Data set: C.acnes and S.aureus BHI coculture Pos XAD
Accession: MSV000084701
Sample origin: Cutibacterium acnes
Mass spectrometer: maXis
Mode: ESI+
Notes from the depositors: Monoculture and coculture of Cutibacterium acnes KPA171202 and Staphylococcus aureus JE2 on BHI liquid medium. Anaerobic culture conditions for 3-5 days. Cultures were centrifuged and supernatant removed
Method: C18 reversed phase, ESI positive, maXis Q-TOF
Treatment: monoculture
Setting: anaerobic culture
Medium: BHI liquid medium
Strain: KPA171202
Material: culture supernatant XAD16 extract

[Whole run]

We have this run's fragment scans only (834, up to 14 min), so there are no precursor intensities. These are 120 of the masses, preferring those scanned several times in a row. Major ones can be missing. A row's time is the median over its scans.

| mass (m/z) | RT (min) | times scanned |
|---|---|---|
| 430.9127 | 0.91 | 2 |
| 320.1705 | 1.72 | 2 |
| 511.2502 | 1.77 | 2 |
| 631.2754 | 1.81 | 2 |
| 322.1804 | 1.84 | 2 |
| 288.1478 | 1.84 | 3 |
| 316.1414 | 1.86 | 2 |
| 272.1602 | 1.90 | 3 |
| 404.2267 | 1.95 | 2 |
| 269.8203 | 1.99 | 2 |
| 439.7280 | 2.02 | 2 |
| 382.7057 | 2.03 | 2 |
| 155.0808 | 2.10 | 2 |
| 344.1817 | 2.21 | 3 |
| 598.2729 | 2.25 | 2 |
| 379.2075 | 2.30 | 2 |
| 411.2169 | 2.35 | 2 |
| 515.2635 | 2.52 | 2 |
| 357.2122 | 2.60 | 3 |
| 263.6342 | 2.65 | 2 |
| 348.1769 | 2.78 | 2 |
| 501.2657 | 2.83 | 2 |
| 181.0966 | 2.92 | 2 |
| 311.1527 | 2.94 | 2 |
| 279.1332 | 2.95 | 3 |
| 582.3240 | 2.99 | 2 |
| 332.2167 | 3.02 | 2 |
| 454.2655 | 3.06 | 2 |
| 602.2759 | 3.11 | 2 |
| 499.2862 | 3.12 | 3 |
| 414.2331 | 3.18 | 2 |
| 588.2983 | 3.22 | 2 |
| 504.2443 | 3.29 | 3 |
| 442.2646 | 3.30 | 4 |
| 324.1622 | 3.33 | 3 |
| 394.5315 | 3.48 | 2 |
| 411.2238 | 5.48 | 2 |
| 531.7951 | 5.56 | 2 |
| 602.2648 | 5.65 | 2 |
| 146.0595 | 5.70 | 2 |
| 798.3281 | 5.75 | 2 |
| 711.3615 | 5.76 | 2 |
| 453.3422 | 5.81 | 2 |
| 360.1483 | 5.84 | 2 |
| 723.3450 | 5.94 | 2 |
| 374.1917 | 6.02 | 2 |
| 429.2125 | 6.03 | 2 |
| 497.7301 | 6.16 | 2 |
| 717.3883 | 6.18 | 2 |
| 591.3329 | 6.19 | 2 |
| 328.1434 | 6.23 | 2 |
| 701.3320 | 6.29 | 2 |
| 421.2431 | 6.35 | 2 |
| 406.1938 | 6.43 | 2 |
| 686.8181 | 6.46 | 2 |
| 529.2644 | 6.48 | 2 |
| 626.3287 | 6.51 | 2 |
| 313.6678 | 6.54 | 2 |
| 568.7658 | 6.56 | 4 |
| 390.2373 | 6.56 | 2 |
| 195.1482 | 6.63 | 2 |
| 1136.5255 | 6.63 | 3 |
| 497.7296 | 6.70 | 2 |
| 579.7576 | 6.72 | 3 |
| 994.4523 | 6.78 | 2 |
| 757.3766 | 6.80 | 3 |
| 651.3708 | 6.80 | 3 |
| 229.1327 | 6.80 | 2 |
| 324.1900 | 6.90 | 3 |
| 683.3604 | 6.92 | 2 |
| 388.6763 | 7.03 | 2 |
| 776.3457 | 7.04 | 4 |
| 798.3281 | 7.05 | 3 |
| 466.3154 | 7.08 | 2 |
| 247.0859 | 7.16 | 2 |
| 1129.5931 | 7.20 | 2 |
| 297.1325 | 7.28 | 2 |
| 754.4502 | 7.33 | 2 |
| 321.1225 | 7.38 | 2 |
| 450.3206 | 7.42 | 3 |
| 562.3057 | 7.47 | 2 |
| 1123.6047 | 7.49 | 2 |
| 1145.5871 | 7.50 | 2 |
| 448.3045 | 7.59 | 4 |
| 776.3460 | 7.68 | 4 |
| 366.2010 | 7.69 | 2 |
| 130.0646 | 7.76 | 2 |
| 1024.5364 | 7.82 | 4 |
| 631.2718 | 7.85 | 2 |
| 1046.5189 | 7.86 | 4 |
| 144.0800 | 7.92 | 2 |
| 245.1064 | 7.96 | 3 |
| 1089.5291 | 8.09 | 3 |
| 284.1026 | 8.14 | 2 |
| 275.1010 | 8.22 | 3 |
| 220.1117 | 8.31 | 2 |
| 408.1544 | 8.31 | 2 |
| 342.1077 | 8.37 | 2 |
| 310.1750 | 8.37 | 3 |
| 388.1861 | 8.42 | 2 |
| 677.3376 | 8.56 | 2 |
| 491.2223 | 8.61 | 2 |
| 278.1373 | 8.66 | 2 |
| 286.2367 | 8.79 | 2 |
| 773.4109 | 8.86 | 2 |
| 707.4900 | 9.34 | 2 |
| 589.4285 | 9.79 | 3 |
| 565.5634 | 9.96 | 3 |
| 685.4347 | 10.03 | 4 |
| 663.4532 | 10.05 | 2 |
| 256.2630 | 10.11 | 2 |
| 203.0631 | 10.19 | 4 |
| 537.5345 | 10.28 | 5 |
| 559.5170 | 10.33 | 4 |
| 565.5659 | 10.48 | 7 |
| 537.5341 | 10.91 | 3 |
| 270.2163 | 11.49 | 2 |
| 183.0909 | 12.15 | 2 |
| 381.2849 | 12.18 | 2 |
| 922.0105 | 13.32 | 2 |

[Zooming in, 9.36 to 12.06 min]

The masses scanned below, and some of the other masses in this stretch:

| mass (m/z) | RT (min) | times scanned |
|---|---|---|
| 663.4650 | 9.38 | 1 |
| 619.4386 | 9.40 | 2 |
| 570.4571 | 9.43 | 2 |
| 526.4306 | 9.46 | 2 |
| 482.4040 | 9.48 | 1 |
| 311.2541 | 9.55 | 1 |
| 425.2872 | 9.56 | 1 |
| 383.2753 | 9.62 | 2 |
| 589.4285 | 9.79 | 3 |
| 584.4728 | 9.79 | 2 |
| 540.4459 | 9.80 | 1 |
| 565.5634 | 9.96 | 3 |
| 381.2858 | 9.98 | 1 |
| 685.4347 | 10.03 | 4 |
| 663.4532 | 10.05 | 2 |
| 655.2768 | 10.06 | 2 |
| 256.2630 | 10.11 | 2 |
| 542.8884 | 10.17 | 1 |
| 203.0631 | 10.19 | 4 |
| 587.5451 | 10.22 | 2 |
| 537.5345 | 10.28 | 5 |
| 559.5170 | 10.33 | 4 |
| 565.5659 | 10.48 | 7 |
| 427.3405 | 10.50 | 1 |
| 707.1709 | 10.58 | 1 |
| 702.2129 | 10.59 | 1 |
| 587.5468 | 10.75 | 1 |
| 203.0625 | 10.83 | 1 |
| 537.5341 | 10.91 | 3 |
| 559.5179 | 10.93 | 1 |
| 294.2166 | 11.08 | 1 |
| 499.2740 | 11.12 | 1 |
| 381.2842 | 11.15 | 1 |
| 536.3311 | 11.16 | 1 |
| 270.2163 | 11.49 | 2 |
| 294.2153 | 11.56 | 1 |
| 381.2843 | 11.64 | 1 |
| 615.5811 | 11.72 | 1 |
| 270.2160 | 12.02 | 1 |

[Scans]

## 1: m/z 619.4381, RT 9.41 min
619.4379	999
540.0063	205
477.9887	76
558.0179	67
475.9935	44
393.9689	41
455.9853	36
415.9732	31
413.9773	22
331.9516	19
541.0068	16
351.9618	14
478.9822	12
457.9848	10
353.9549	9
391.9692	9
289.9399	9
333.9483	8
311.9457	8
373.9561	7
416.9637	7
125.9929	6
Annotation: Tentative composition C31H64NaO10+. Another ion of the same compound would help confirm this.

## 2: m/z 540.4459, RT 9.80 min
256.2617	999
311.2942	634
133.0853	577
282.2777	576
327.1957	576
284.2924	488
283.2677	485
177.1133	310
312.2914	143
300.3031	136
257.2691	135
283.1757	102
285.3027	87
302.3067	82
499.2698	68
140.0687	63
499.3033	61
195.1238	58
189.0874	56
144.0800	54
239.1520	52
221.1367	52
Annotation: Tentative composition C28H62NO8+. Estimated probability 0.58.
Fragment ions: 284.2924 C18H38NO+; 282.2777 C18H36NO+; 256.2617 C16H34NO+

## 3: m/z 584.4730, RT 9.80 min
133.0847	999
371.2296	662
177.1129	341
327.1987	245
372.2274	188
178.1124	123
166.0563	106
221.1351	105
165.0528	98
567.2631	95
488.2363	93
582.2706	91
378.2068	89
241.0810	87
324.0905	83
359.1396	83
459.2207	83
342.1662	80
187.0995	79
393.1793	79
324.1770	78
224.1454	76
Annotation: Tentative composition C30H66NO9+. Estimated probability 0.75.
Fragment ions: 327.1987 C14H31O8+; 177.1129 C11H15NO+•; 165.0528 C9H9O3+; 133.0847 C6H13O3+

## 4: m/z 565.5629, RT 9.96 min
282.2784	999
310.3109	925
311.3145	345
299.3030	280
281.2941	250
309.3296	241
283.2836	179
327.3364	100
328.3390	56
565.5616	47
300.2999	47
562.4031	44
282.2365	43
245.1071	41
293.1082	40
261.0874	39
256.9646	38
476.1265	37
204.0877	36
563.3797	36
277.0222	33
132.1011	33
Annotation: Tentative composition C36H73N2O2+. This scan alone may not settle the call.

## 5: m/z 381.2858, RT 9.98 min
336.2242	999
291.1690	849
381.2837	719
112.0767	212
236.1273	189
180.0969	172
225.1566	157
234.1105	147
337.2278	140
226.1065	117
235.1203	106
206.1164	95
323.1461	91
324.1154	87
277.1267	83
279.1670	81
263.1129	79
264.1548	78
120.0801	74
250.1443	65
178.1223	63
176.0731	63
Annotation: Tentative composition C20H37N4O3+. This scan alone may not settle the call. Much of the strong signal is not assigned to this ion.

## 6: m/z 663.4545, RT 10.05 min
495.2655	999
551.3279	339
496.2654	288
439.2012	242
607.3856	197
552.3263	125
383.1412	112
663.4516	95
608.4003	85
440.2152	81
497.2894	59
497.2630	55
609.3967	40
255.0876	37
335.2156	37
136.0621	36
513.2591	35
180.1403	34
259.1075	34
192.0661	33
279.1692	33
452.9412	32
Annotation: [M+H]+ of C42H63O4P, probably Tris(2,4-di-tert-butylphenyl)phosphate, CC(C)(C)c1ccc(OP(=O)(Oc2ccc(C(C)(C)C)cc2C(C)(C)C)Oc2ccc(C(C)(C)C)cc2C(C)(C)C)c(C(C)(C)C)c1. Estimated probability 0.80. Class: Organic phosphoric acids and derivatives.
Fragment ions: 663.4516 C42H64O4P+ (precursor); 607.3856 C38H56O4P+ (loss of C4H8); 551.3279 C34H48O4P+ (loss of C8H16); 495.2655 C30H40O4P+ (loss of C12H24); 439.2012 C26H32O4P+
Candidates for C42H63O4P [M+H]+, with the chance of each: Tris(2,4-di-tert-butylphenyl)phosphate, CC(C)(C)c1ccc(OP(=O)(Oc2ccc(C(C)(C)C)cc2C(C)(C)C)Oc2ccc(C(C)(C)C)cc2C(C)(C)C)c(C(C)(C)C)c1: 0.80; not listed: 0.20

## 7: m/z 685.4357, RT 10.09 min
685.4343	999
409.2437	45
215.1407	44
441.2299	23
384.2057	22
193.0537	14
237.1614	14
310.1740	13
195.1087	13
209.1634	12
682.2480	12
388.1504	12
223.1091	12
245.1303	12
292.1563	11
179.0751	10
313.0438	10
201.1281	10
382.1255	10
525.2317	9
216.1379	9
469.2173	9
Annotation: Comes out with scan 6, and together they fit one molecule, C42H63O4P, as [M+H]+ there and [M+Na]+ here. That would make the ion C42H63NaO4P+.

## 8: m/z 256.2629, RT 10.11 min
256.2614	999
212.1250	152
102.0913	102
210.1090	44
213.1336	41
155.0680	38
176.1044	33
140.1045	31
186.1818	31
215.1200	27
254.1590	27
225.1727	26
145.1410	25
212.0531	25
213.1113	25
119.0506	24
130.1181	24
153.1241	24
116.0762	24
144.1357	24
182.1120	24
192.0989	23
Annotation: Composition C16H34NO+; not identified further. This scan alone may not settle the call.

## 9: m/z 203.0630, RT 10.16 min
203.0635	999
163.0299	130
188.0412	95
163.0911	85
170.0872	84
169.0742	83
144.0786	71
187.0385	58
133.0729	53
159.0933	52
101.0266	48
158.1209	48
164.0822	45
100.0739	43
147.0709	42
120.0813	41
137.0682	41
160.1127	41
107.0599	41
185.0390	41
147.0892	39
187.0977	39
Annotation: Composition C11H11N2S+; not identified further. This scan alone may not settle the call.

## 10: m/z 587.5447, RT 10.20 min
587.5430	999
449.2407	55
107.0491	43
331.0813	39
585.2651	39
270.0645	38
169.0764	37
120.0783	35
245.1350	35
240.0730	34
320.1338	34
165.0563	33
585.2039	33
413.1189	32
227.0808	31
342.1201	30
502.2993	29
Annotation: Composition C36H72N2NaO2+; not identified further. Another ion of the same compound would help confirm this.

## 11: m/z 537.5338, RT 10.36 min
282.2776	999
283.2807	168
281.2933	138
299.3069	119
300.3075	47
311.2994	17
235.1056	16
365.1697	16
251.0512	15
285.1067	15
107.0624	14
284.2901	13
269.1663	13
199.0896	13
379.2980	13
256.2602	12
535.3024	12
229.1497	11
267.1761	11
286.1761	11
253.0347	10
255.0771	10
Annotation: Tentatively N-[2-(hexadecanoylamino)ethyl]hexadecanamide, CCCCCCCCCCCCCCCC(=O)NCCNC(=O)CCCCCCCCCCCCCCC or a related isomer (C34H68N2O2, [M+H]+). Estimated probability 0.59. Class: Fatty Acyls. This scan alone may not settle the call.
Fragment ions: 282.2776 C18H36NO+; 281.2933 C18H37N2+

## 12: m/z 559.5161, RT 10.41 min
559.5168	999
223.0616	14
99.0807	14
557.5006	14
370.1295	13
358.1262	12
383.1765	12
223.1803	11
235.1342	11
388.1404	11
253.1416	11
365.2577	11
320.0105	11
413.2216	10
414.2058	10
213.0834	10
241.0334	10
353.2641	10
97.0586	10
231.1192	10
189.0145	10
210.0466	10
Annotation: Comes out with scan 11, and the two masses fit one molecule, C34H68N2O2, as [M+H]+ there and [M+Na]+ here. That would make the ion C34H68N2NaO2+.

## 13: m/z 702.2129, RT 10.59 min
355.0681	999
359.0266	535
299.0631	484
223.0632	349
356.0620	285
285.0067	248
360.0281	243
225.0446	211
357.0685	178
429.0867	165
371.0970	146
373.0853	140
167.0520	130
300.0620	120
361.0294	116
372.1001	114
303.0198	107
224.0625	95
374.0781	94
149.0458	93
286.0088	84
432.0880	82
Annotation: Likely siloxane background ion. Estimated probability 0.95.

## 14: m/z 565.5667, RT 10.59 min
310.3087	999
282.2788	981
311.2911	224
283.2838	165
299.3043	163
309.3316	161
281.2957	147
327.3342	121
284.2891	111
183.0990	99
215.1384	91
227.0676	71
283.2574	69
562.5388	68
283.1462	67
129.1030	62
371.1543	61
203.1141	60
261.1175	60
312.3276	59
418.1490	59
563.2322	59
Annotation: Tentatively N-[2-(hexadecanoylamino)ethyl]octadecanamide, CCCCCCCCCCCCCCCCCC(=O)NCCNC(=O)CCCCCCCCCCCCCCC or a related isomer (C36H72N2O2, [M+H]+). This scan alone may not settle the call. Estimated probability 0.69.
Fragment ions: 327.3342 C20H43N2O+; 310.3087 C20H40NO+; 299.3043 C18H39N2O+; 282.2788 C18H36NO+

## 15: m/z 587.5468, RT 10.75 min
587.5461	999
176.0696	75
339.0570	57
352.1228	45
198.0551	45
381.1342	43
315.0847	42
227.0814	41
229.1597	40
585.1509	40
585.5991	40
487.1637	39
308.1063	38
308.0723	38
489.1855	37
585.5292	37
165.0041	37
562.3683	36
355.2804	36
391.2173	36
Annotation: Tentative composition C36H72N2NaO2+. Another ion of the same compound would help confirm this.

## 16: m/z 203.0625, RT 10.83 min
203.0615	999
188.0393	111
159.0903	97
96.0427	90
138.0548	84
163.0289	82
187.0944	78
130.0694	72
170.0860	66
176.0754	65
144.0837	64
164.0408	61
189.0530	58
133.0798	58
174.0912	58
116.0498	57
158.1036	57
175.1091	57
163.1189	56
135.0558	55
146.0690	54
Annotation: Composition C11H11N2S+; not identified further. This scan alone may not settle the call.

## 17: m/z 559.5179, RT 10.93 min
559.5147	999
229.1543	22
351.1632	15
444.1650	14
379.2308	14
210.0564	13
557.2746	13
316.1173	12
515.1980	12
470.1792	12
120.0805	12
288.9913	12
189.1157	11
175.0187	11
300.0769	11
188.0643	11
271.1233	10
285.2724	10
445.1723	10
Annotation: Tentative composition C34H68N2NaO2+. Another ion of the same compound would help confirm this.

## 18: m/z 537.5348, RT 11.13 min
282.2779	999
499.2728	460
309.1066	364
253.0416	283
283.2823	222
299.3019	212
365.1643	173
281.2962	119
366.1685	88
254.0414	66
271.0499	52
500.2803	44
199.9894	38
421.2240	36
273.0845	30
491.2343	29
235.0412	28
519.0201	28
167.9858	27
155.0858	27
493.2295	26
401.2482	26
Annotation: [M+H]+ of C34H68N2O2; probably N-[2-(hexadecanoylamino)ethyl]hexadecanamide, CCCCCCCCCCCCCCCC(=O)NCCNC(=O)CCCCCCCCCCCCCCC or a near isomer. Much of the strong signal is not assigned to this ion.

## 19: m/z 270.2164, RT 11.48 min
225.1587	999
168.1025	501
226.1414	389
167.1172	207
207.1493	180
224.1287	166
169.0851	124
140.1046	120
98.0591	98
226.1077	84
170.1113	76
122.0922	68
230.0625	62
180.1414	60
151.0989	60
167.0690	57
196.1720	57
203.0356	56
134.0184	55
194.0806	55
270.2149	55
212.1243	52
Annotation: Tentative composition C14H28N3O2+. This scan alone may not settle the call.

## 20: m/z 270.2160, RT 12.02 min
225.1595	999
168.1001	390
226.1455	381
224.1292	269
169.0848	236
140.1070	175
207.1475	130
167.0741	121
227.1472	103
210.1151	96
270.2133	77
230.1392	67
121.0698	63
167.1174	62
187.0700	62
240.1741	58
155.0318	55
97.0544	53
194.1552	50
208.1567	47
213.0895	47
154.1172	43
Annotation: Low-mass fragments fit 167.1174 C9H15N2O+, 140.1070 C8H14NO+.

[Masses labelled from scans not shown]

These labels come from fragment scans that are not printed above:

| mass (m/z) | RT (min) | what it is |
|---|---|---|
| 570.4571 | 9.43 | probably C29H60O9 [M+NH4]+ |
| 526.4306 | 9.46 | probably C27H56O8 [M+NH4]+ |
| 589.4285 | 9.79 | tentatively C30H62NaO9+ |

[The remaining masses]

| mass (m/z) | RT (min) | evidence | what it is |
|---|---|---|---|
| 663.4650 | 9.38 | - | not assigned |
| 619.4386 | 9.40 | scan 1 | tentatively C31H64NaO10+ |
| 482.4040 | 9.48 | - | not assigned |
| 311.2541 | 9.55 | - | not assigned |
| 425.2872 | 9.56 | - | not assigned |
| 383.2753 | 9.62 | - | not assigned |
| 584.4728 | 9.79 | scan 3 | tentatively C30H66NO9+ |
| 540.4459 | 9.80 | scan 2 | tentatively C28H62NO8+ |
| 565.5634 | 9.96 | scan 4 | tentatively C36H73N2O2+ |
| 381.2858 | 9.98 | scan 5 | tentatively C20H37N4O3+ (the spectrum may be mixed) |
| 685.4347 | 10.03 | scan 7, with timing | probably [M+Na]+ of the molecule that gives 663.4532 (likely Tris(2,4-di-tert-butylphenyl)phosphate), usually a lab contaminant |
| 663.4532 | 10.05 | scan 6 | likely Tris(2,4-di-tert-butylphenyl)phosphate, C42H63O4P [M+H]+, usually a lab contaminant |
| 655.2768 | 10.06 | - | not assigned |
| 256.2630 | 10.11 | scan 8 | probably C16H34NO+ |
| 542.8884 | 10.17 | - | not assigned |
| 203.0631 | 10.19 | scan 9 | probably C11H11N2S+ |
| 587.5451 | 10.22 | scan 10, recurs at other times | probably C36H72N2NaO2+ (perhaps background, or a peak's tail) |
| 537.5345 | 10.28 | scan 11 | tentatively N-[2-(hexadecanoylamino)ethyl]hexadecanamide or an isomer, C34H68N2O2 [M+H]+, usually a lab contaminant |
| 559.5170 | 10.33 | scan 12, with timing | probably [M+Na]+ of the molecule that gives 537.5345 (tentatively N-[2-(hexadecanoylamino)ethyl]hexadecanamide or an isomer), usually a lab contaminant |
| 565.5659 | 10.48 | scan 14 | tentatively N-[2-(hexadecanoylamino)ethyl]octadecanamide or an isomer, C36H72N2O2 [M+H]+, usually a lab contaminant |
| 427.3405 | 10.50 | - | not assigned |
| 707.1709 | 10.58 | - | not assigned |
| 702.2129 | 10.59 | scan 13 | probably a siloxane background ion |
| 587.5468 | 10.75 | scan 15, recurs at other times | tentatively C36H72N2NaO2+ (perhaps background, or a peak's tail) |
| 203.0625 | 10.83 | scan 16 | probably C11H11N2S+ |
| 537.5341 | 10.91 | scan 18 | likely N-[2-(hexadecanoylamino)ethyl]hexadecanamide or an isomer, C34H68N2O2 [M+H]+ (the spectrum may be mixed), usually a lab contaminant |
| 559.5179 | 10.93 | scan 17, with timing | probably [M+Na]+ of the molecule that gives 537.5341 (likely N-[2-(hexadecanoylamino)ethyl]hexadecanamide or an isomer), usually a lab contaminant |
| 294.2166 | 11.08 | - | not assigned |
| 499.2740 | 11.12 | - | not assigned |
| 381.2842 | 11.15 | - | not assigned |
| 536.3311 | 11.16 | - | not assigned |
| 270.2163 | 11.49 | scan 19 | tentatively C14H28N3O2+ |
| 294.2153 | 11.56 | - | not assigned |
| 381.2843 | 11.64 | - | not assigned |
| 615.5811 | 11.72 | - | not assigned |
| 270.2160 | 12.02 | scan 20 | not assigned |

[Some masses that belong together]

- At 10.05 min, 2 masses probably come from one molecule, likely Tris(2,4-di-tert-butylphenyl)phosphate (C42H63O4P), usually a lab contaminant: 663.4532 [M+H]+ and 685.4347 [M+Na]+.
- At 10.28 min, 2 masses probably come from one molecule, tentatively N-[2-(hexadecanoylamino)ethyl]hexadecanamide or an isomer (C34H68N2O2), usually a lab contaminant: 537.5345 [M+H]+ and 559.5170 [M+Na]+.
- At 10.91 min, 2 masses probably come from one molecule, likely N-[2-(hexadecanoylamino)ethyl]hexadecanamide or an isomer (C34H68N2O2), usually a lab contaminant: 537.5341 [M+H]+ and 559.5179 [M+Na]+.